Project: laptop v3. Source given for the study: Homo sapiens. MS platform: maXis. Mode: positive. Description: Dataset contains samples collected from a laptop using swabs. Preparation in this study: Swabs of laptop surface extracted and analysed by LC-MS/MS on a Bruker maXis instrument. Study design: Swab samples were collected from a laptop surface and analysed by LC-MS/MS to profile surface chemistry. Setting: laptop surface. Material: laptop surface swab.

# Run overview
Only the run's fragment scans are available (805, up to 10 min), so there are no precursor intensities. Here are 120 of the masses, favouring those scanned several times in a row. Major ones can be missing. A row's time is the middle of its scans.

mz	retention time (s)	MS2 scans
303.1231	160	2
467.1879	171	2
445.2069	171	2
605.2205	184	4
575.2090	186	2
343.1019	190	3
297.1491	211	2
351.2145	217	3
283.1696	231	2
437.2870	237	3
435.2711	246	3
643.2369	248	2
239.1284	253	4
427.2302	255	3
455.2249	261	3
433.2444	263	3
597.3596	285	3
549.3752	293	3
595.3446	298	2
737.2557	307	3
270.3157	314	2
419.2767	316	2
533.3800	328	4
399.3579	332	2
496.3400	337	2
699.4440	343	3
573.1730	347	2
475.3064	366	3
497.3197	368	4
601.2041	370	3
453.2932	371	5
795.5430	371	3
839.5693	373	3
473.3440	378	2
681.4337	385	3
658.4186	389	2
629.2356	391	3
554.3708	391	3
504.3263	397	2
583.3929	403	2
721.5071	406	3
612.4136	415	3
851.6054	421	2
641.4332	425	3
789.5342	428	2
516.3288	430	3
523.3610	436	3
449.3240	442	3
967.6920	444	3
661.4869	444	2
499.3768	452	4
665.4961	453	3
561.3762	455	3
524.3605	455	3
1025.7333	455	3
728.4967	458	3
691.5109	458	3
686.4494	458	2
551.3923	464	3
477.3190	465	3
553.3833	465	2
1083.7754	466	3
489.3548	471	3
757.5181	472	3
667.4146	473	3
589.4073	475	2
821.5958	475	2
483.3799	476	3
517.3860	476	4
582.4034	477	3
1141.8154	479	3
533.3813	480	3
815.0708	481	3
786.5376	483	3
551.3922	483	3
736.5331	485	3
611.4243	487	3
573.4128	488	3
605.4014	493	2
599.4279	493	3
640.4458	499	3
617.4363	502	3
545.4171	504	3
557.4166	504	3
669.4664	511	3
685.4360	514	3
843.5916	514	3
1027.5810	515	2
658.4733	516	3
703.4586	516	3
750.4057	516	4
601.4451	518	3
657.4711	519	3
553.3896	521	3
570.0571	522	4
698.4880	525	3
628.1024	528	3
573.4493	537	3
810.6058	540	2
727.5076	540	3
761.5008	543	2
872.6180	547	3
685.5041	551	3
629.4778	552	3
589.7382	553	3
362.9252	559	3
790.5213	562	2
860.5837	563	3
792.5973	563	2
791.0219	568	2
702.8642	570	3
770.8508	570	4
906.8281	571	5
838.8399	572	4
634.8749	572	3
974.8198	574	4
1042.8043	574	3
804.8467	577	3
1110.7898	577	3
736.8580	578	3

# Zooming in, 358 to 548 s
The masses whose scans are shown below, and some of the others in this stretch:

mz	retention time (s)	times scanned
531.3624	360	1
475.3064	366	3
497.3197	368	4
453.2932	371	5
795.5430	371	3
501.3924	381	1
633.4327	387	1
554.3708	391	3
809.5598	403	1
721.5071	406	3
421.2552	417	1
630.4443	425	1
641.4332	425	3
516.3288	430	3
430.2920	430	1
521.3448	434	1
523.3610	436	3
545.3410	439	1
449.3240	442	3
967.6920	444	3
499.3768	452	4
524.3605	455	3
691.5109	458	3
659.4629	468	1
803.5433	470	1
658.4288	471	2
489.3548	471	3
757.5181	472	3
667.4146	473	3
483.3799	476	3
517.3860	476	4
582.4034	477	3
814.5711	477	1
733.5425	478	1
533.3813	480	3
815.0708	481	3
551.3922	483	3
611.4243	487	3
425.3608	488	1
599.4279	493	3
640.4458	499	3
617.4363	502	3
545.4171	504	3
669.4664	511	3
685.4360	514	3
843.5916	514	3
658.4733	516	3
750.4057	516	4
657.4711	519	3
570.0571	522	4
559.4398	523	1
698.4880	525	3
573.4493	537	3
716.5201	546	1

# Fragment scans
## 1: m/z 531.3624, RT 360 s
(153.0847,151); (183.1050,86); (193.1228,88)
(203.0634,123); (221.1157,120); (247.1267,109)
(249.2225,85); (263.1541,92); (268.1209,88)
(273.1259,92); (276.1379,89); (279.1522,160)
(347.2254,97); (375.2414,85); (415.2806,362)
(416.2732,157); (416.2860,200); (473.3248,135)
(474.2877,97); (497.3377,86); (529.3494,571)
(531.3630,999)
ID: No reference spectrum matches. No confident formula.

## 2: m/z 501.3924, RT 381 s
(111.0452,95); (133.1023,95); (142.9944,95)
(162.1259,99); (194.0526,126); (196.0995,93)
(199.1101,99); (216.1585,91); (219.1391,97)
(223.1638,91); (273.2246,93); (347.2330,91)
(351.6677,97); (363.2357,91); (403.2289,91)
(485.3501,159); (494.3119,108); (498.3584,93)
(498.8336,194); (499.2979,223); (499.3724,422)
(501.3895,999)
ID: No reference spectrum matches. No confident formula.

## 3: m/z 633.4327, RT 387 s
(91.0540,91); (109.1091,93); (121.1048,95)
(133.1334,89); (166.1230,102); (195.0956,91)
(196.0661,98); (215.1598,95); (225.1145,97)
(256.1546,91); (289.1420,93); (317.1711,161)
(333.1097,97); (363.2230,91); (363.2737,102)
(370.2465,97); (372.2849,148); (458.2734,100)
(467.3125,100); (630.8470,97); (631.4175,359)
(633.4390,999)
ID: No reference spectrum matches. No confident formula. Fragments with one fitting formula: 166.1230 C10H16NO+, 133.1334 C6H17N2O+, 91.0540 C7H7+. Possible markers: 91.0540 (benzyl or tropylium).

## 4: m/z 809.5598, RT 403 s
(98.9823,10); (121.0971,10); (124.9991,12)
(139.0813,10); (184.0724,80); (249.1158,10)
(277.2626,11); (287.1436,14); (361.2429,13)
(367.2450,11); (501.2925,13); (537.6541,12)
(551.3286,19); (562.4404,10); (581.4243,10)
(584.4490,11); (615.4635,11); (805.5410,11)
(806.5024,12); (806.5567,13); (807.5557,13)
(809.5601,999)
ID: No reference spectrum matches. No confident formula. Fragments with one fitting formula: 121.0971 C4H13N2O2+.

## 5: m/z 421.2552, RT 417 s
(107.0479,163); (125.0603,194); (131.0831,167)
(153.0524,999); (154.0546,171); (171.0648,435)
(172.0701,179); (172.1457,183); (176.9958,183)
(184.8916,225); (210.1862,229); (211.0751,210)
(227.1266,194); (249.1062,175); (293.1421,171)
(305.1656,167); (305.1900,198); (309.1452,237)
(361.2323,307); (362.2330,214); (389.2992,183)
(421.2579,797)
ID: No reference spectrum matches. No confident formula. Neutral losses: C2H4O2 to 361.2323. Fragments with one fitting formula: 125.0603 C7H9O2+.

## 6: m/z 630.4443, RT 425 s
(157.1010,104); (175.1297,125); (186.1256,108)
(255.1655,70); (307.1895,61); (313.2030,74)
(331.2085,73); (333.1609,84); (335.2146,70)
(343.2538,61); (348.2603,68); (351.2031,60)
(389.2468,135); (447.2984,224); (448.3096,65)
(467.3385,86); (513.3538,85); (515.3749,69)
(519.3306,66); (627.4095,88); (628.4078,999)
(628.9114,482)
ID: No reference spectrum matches. No confident formula. Fragments with one fitting formula: 157.1010 C12H13+.

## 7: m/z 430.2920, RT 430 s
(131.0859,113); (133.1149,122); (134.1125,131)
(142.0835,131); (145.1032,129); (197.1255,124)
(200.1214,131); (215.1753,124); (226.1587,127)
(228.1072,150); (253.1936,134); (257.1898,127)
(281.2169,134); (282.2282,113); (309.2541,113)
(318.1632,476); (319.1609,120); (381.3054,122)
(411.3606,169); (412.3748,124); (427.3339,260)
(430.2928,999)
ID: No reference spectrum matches. No confident formula. Fragments with one fitting formula: 131.0859 C10H11+.

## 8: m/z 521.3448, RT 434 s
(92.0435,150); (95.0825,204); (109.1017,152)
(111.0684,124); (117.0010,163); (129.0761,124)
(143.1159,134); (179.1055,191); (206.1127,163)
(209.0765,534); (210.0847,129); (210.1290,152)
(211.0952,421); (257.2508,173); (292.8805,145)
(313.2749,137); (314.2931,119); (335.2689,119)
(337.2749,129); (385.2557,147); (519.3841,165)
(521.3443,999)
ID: Ion formula probably C28H50NaO7+.

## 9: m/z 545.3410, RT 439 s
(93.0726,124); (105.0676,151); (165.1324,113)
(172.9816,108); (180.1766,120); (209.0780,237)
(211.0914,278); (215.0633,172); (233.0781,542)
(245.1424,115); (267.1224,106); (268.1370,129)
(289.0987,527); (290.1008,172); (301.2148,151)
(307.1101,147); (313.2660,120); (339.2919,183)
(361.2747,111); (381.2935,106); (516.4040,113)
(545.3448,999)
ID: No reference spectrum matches. No confident formula.

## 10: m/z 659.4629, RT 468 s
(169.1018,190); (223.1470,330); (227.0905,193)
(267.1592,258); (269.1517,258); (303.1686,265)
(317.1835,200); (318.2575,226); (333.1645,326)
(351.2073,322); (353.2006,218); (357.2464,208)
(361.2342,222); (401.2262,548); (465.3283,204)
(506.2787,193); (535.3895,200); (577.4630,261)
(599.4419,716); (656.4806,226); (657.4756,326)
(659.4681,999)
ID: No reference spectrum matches. No confident formula. Neutral losses: C2H4O2 to 599.4419. Fragments with one fitting formula: 169.1018 C13H13+.

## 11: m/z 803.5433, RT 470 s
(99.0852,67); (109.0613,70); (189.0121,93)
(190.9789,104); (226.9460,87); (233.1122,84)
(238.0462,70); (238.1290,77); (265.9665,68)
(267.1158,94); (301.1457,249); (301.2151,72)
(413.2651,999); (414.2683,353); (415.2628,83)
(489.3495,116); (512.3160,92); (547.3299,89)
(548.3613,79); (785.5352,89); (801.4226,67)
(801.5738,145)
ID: The ion is C48H76NaO8+. Estimated probability 0.97.
Fragment ions: 785.5352 C48H74NaO7+; 547.3299 C31H47O8+; 413.2651 C24H38NaO4+; 109.0613 C5H10NaO+

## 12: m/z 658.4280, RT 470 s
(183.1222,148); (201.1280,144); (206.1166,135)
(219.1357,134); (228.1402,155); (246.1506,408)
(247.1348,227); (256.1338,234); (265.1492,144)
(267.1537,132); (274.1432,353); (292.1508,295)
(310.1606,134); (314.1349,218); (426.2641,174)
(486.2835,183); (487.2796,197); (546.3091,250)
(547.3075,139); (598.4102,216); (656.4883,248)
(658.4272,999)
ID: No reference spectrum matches. No confident formula.

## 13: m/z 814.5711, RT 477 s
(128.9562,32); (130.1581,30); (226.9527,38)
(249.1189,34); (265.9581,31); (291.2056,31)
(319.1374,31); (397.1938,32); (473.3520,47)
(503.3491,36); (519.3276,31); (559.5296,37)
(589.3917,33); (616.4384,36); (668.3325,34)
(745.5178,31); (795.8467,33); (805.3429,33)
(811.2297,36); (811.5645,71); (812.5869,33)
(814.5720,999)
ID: Ion formula probably C46H82NNaO7P+.

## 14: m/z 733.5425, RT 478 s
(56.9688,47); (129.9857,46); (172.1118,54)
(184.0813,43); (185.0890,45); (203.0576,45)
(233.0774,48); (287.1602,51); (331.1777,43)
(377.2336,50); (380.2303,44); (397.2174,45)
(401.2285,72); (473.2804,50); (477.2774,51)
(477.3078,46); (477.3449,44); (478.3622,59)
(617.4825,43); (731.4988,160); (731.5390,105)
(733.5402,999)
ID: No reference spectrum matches. No confident formula. Fragments with one fitting formula: 172.1118 C12H14N+.

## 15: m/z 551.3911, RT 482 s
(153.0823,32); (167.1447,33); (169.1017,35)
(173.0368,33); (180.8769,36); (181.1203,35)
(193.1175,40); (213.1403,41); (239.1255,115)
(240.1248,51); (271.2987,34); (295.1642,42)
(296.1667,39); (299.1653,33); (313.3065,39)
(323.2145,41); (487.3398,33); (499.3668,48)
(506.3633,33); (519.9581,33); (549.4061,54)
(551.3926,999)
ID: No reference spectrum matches. No confident formula. Fragments with one fitting formula: 169.1017 C13H13+.

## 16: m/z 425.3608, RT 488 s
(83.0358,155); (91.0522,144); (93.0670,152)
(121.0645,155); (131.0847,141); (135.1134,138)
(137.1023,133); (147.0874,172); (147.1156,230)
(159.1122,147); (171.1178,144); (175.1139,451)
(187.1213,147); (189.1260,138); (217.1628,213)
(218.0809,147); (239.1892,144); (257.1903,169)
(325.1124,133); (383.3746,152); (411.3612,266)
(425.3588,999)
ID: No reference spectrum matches. No confident formula. Fragments with one fitting formula: 171.1178 C13H15+, 131.0847 C10H11+.

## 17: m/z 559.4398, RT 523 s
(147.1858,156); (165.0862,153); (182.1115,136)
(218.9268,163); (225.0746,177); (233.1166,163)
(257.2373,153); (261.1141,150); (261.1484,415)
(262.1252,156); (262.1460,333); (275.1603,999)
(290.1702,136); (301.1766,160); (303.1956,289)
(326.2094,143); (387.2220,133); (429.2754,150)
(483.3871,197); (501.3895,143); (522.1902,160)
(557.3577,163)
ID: The ion is C35H59O5+. A better scan would help confirm this. Much of the strong signal is not assigned to this ion.

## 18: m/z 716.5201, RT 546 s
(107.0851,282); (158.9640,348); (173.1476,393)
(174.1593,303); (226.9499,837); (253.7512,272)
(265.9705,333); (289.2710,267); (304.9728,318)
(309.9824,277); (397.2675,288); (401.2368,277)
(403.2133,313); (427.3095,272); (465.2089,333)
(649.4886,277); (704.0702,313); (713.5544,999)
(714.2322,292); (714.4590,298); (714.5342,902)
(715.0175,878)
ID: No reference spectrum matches. No confident formula. Fragments with one fitting formula: 174.1593 C8H20N3O+, 107.0851 C8H11+.

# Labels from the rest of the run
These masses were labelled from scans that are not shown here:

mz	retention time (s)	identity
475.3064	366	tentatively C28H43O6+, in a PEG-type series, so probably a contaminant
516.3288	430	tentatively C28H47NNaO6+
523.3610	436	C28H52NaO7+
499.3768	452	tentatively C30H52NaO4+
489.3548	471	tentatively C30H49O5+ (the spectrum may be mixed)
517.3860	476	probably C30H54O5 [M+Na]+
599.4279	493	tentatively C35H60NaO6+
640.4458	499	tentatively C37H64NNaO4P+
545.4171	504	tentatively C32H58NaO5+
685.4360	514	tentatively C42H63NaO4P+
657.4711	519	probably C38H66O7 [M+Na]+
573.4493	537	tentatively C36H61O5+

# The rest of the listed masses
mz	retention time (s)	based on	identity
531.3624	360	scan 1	unknown
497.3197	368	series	probably a PEG-type polymer or detergent, one of a series 44.026 Da apart in neutral mass
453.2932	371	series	probably a PEG-type polymer or detergent, one of a series 44.026 Da apart in neutral mass
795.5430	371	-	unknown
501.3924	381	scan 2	unknown
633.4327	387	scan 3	unknown
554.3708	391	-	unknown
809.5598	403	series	probably a PEG-type polymer or detergent, one of a series 44.026 Da apart in neutral mass
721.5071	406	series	probably a PEG-type polymer or detergent, one of a series 44.026 Da apart in neutral mass
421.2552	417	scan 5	unknown
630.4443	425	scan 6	unknown
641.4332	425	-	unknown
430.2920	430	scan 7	unknown
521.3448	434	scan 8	tentatively C28H50NaO7+
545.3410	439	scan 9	unknown
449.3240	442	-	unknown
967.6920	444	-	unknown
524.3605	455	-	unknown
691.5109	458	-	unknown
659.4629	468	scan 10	unknown
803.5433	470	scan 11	C48H76NaO8+
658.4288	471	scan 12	unknown
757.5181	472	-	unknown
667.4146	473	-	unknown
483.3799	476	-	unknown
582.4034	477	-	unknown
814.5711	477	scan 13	tentatively C46H82NNaO7P+
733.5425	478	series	probably a PEG-type polymer or detergent, one of a series 44.026 Da apart in neutral mass
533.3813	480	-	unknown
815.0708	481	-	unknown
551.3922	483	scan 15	unknown
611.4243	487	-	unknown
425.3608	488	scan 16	unknown
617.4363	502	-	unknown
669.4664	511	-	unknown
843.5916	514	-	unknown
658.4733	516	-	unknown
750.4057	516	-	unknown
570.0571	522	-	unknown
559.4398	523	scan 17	probably C35H59O5+ (the spectrum may be mixed)
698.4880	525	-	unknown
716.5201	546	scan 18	unknown